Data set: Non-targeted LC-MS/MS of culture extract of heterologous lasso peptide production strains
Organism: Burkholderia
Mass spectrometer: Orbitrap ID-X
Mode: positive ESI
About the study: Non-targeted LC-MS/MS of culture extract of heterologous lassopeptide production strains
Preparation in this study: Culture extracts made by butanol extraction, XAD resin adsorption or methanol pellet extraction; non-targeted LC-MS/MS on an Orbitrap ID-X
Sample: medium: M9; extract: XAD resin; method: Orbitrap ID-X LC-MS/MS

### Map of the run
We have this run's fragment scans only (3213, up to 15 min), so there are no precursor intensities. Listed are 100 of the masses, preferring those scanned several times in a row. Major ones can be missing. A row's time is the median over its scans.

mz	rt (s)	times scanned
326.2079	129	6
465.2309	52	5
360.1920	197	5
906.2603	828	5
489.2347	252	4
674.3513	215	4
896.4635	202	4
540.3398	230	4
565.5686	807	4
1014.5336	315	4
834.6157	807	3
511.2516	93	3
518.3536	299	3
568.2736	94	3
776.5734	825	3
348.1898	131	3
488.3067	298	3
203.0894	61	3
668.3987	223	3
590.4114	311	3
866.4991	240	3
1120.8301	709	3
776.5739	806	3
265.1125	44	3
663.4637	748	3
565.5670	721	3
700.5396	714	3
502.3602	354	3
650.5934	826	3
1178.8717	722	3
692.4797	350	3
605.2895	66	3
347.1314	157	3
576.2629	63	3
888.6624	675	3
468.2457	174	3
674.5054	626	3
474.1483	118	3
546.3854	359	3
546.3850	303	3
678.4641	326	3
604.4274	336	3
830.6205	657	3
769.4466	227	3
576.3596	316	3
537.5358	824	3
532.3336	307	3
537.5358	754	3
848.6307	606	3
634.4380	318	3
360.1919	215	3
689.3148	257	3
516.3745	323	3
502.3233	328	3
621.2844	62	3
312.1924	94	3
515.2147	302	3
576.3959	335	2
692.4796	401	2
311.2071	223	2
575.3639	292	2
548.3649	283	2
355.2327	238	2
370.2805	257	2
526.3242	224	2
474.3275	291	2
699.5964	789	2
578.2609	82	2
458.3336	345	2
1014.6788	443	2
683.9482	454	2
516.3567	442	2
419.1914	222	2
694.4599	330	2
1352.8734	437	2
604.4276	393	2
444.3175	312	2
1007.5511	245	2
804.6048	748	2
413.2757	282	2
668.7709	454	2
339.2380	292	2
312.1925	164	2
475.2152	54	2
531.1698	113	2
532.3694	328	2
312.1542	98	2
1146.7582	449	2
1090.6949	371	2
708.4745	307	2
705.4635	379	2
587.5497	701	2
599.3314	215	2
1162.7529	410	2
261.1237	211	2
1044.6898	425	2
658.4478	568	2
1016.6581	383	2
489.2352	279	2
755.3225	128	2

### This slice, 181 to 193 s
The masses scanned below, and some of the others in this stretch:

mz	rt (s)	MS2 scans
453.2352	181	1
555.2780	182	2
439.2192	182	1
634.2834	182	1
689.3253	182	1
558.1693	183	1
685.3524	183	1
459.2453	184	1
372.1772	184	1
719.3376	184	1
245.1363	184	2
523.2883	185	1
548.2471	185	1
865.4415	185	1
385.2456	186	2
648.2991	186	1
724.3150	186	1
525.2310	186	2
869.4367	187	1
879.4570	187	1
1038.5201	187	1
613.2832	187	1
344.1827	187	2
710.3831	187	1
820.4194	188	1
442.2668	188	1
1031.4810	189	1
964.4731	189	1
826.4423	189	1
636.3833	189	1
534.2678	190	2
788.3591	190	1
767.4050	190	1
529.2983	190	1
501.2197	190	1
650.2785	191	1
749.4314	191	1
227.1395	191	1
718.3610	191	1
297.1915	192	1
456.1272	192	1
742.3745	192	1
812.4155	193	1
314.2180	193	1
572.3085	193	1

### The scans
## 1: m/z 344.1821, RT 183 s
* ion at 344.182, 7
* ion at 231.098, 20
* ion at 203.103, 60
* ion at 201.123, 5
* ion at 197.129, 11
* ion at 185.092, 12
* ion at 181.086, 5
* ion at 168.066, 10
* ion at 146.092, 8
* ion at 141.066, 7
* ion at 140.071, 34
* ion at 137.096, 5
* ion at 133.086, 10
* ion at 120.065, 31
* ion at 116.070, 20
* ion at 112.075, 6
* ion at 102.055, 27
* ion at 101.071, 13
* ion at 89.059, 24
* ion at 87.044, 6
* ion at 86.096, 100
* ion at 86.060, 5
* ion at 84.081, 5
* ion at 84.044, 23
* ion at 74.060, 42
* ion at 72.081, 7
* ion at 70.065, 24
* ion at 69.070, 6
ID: Tentatively Glu-Thr-Ile, CCC(C)C(NC(=O)C(NC(=O)C(N)CCC(=O)O)C(C)O)C(=O)O or a related isomer (C15H27N3O7, [M+H-H2O]+).

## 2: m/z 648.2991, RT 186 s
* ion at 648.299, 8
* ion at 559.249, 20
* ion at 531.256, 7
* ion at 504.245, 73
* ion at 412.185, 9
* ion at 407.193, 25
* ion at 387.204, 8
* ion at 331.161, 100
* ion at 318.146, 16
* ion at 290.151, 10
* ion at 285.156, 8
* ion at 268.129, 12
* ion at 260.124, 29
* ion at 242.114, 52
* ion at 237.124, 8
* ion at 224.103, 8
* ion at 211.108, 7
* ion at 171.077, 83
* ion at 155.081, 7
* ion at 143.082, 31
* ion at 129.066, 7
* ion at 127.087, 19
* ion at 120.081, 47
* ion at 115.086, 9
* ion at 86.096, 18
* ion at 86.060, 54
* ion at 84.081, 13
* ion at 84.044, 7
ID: Ion C29H42N7O10+, likely [M+H]+ of C29H41N7O10; structure open. This scan alone may not settle the call.

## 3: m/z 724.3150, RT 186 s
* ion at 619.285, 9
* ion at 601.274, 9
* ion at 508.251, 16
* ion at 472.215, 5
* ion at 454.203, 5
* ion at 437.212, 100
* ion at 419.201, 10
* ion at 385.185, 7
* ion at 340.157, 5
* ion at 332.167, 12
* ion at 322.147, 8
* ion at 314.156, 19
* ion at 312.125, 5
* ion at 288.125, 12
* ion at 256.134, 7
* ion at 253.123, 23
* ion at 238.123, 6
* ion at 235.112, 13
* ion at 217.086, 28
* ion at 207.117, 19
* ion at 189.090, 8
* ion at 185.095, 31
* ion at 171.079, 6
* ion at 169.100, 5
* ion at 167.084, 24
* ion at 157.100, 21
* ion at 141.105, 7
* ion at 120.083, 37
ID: Ion C31H46N7O13+, likely [M+H]+ of C31H45N7O13; structure open. This scan alone may not settle the call.

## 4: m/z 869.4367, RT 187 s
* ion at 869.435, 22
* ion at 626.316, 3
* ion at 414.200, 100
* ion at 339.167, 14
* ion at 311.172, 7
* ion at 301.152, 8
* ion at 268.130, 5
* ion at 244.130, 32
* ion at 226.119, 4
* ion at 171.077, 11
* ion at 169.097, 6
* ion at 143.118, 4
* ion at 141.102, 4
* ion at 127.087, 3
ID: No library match. No confident formula. Small ions: 171.077 C7H11N2O3+, 169.097 C8H13N2O2+.

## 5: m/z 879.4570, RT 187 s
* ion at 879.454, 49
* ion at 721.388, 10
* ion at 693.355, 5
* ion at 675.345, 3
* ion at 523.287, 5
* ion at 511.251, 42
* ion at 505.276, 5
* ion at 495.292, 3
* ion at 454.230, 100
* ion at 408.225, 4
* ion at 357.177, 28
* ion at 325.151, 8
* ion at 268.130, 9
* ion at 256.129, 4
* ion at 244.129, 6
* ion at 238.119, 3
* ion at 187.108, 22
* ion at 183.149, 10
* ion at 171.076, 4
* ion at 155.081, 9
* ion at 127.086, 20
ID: Best ion formula, uncertain: C39H63N10O13+.

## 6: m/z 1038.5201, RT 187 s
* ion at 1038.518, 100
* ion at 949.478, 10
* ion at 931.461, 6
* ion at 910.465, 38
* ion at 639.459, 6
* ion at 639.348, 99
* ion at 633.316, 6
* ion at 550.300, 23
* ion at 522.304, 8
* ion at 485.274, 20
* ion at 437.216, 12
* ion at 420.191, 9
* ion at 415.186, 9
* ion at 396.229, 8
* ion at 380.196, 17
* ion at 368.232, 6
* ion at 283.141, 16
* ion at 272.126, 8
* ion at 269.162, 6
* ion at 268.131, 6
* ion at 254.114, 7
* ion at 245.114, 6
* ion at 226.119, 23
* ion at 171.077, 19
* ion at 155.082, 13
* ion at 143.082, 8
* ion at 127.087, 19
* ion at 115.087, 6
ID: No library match. No confident formula. Small ions: 171.077 C7H11N2O3+, 155.082 C7H11N2O2+, 143.082 C6H11N2O2+, 127.087 C6H11N2O+, 115.087 C5H11N2O+.

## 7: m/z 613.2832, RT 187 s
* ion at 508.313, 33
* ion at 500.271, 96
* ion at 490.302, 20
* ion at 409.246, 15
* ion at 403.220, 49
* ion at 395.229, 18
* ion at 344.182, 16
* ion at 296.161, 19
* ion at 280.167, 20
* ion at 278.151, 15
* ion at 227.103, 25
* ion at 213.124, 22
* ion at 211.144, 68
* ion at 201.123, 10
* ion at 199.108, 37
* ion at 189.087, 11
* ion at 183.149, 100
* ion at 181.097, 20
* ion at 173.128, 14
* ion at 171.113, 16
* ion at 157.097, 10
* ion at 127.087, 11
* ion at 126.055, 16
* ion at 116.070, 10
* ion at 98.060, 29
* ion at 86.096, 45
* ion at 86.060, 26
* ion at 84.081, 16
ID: Ion C26H41N6O11+, likely [M+H]+ of C26H40N6O11; structure open. Likely class: Polypeptides. This scan alone may not settle the call.
Possible structures for C26H40N6O11 [M+H]+ (probability): CC(NC(=O)C1CCC(=O)N1)C(=O)NC(CO)C(=O)N1CCCC1C(=O)NC(CCC(=O)O)C(=O)NC(C(=O)O)C(C)C (in silico) (0.11); not listed (0.89)

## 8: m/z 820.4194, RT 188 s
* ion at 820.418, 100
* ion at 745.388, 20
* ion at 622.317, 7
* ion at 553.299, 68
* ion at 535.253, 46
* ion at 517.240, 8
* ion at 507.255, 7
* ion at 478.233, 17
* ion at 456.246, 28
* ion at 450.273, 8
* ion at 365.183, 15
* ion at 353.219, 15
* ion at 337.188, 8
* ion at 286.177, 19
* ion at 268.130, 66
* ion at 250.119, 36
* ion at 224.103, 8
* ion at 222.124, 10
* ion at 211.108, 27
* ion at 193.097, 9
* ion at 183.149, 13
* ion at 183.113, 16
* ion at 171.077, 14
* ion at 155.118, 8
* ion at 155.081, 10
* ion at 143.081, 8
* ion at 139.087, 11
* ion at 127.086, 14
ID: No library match. No confident formula. Precursor loses C2H5NO2 to 745.388. Small ions: 171.077 C7H11N2O3+, 155.118 C8H15N2O+, 155.081 C7H11N2O2+, 139.087 C7H11N2O+, 127.086 C6H11N2O+.

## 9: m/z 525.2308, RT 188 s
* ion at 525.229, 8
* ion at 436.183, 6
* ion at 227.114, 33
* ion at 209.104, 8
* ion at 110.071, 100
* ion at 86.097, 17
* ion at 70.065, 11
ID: Ion C22H33N6O9+, likely [M+H]+ of C22H32N6O9; structure open. Likely class: Polypeptides.

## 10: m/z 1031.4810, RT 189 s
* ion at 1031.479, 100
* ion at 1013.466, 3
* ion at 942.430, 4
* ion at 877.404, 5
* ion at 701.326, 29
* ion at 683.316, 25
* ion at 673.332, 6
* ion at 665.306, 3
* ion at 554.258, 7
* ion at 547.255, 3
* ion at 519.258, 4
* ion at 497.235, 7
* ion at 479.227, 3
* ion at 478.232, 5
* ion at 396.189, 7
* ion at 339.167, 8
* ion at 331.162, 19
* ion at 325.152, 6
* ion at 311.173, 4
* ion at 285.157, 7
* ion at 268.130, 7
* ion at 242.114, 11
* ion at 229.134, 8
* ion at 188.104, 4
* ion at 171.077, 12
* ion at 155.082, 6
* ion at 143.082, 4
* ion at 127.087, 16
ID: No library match. No confident formula. Small ions: 171.077 C7H11N2O3+, 155.082 C7H11N2O2+, 143.082 C6H11N2O2+, 127.087 C6H11N2O+.

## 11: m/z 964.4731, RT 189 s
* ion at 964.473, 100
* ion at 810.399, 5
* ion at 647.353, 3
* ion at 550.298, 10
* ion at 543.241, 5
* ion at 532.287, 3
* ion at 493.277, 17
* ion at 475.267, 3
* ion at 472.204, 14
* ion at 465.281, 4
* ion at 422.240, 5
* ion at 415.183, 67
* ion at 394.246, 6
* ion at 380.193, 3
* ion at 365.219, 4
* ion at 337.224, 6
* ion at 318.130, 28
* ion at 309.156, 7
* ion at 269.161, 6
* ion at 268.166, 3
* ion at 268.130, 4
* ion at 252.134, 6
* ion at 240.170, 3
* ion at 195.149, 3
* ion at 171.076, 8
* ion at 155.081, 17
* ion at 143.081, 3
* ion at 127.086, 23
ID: Best ion formula, uncertain: C42H66N11O15+. Another ion of the same compound would help confirm this.

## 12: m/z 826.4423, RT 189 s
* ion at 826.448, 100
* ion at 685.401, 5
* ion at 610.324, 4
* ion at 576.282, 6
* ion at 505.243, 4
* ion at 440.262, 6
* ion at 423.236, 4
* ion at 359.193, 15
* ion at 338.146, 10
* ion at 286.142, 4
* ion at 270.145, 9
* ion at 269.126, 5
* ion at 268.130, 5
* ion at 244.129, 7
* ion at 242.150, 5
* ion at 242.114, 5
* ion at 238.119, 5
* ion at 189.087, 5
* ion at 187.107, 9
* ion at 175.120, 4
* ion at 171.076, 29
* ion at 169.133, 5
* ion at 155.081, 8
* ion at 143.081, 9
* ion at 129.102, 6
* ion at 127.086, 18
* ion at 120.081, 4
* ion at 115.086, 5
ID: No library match. No confident formula. Small ions: 171.076 C7H11N2O3+, 155.081 C7H11N2O2+, 143.081 C6H11N2O2+, 129.102 C6H13N2O+, 127.086 C6H11N2O+.

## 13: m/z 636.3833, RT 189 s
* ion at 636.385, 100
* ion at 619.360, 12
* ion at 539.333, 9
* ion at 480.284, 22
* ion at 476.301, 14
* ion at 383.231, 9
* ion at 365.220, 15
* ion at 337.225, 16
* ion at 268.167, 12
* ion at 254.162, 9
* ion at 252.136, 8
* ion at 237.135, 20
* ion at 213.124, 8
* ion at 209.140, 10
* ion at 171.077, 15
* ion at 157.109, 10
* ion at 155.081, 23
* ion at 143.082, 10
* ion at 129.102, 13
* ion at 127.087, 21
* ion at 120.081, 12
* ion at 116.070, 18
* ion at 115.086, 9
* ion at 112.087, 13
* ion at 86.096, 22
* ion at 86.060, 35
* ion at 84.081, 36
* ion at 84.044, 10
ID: Ion C29H50N9O7+, likely [M+H]+ of C29H49N9O7; structure open. Likely class: Polypeptides. This scan alone may not settle the call.

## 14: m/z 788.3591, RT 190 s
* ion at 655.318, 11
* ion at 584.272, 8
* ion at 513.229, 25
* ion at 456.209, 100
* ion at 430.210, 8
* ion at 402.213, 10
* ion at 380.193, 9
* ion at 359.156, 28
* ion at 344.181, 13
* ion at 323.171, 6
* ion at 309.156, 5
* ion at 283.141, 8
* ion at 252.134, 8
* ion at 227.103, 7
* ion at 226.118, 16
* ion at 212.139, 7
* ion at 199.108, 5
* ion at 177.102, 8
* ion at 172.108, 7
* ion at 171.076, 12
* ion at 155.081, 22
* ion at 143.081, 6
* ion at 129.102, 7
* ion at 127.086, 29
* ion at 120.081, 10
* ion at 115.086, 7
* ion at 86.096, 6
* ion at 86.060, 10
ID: Best ion formula, uncertain: C35H50N9O12+. Another ion of the same compound would help confirm this.

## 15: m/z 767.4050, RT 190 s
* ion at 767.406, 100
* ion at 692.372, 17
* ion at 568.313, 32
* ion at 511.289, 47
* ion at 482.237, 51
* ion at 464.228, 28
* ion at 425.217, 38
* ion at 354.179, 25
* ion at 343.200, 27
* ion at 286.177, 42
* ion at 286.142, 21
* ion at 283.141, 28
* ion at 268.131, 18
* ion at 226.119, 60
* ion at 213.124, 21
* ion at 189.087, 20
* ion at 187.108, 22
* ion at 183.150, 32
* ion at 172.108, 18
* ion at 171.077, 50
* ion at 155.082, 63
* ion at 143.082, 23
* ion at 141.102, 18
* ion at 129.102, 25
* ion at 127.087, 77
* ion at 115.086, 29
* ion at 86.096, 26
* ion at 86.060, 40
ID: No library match. No confident formula. Precursor loses C2H5NO2 to 692.372. Small ions: 171.077 C7H11N2O3+, 155.082 C7H11N2O2+, 127.087 C6H11N2O+, 115.086 C5H11N2O+, 86.060 C4H8NO+.

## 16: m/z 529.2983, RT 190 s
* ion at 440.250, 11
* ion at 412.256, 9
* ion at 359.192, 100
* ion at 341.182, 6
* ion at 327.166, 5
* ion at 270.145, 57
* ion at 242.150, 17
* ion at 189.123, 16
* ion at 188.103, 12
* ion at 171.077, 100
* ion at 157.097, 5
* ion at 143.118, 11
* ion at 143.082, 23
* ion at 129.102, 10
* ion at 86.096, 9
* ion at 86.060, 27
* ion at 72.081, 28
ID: Ion C23H41N6O8+, likely [M+H]+ of C23H40N6O8; structure open. Likely class: Carboxylic acids and derivatives.

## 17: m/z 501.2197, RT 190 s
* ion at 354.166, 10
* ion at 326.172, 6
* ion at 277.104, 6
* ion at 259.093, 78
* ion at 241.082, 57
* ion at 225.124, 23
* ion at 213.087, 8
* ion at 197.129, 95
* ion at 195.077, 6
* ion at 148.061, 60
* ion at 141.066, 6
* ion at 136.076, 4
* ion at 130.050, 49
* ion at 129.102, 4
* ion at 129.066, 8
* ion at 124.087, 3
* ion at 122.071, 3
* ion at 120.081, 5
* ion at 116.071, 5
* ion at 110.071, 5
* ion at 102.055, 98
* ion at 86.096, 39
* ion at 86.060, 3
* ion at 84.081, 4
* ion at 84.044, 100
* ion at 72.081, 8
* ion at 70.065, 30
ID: Ion C21H33N4O10+, likely [M+H]+ of C21H32N4O10; structure open.
Possible structures for C21H32N4O10 [M+H]+ (probability): CC(C)CC(NC(=O)C1CCC(=O)N1)C(=O)NC(CCC(=O)O)C(=O)NC(CCC(=O)O)C(=O)O (in silico) (0.13); CCC(C)C(NC(=O)C1CCC(=O)N1)C(=O)NC(CCC(=O)O)C(=O)NC(CCC(=O)O)C(=O)O (in silico) (0.05); not listed (0.82)

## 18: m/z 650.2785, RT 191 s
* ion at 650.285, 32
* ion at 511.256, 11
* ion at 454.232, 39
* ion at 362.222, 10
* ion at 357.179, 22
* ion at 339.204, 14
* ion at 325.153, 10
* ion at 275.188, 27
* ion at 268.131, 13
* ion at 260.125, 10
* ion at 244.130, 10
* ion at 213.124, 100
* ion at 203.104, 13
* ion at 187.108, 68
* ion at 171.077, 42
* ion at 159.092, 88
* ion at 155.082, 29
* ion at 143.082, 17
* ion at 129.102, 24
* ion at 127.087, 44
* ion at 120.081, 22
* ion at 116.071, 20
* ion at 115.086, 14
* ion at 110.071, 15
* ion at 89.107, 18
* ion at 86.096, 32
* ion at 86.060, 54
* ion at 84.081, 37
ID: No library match. Tentative formulas, best first: C27H44N3O15+ 0.25. Small ions: 171.077 C7H11N2O3+, 159.092 C10H11N2+, 127.087 C6H11N2O+, 86.060 C4H8NO+, 84.081 C5H10N+. Possible markers: 159.092 (tryptophan immonium), 84.081 (lysine or pipecolate immonium).

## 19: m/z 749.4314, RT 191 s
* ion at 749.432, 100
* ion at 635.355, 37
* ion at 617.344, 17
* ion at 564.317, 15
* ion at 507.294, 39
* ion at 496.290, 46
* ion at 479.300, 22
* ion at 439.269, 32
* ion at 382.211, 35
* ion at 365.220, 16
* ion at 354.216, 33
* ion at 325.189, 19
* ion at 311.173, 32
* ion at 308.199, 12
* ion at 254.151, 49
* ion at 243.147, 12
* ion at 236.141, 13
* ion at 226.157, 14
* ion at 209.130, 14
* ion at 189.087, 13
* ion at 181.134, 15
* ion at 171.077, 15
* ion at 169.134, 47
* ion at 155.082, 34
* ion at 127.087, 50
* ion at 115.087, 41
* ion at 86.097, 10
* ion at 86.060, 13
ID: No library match. No confident formula. Small ions: 155.082 C7H11N2O2+, 127.087 C6H11N2O+, 115.087 C5H11N2O+, 86.097 C5H12N+, 86.060 C4H8NO+. Possible markers: 86.097 (leucine or isoleucine immonium).

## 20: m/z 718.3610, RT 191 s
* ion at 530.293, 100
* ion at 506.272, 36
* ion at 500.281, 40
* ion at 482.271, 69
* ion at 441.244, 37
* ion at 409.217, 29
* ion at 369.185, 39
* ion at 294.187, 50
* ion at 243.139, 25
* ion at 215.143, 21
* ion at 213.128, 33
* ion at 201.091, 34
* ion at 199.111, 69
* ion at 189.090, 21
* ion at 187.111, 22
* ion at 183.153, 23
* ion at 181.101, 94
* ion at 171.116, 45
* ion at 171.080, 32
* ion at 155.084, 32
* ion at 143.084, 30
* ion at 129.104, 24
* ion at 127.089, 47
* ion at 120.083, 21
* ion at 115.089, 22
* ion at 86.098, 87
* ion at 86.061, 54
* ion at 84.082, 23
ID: Best ion formula, uncertain: C30H52N7O13+. This scan alone may not settle the call.

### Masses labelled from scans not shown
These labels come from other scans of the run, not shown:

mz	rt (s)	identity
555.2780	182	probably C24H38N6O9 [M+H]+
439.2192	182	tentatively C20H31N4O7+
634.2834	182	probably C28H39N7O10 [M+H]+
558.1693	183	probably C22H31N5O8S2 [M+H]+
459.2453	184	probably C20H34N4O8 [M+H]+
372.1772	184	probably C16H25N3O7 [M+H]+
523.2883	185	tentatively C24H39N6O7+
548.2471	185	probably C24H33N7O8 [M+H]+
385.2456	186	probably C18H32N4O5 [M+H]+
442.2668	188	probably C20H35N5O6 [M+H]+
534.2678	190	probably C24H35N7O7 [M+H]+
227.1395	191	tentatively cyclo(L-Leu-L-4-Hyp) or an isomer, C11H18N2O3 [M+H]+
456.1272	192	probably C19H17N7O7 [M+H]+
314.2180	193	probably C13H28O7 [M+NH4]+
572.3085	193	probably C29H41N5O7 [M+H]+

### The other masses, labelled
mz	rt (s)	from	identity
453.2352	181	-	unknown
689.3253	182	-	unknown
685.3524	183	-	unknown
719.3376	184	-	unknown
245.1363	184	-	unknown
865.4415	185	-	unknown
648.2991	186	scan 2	probably C29H41N7O10 [M+H]+
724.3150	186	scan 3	probably C31H45N7O13 [M+H]+
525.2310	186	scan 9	probably C22H32N6O9 [M+H]+
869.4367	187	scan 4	unknown
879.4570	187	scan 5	tentatively C39H63N10O13+
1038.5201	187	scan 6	unknown
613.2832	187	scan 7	probably C26H40N6O11 [M+H]+
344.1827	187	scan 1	tentatively Glu-Thr-Ile or an isomer, C15H27N3O7 [M+H-H2O]+
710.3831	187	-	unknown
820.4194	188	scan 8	unknown
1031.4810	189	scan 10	unknown
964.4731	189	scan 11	tentatively C42H66N11O15+
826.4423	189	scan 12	unknown
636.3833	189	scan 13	probably C29H49N9O7 [M+H]+
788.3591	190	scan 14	tentatively C35H50N9O12+
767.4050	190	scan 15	unknown
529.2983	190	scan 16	probably C23H40N6O8 [M+H]+
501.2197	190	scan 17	probably C21H32N4O10 [M+H]+
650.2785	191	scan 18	unknown
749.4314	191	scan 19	unknown
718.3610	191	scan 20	tentatively C30H52N7O13+
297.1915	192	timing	probably [M+H]+ of the molecule that gives 314.2180 (C13H28O7)
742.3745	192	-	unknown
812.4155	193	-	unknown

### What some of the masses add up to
- At 193 s, 2 masses probably come from one molecule, C13H28O7: 314.2180 [M+NH4]+ and 297.1915 [M+H]+.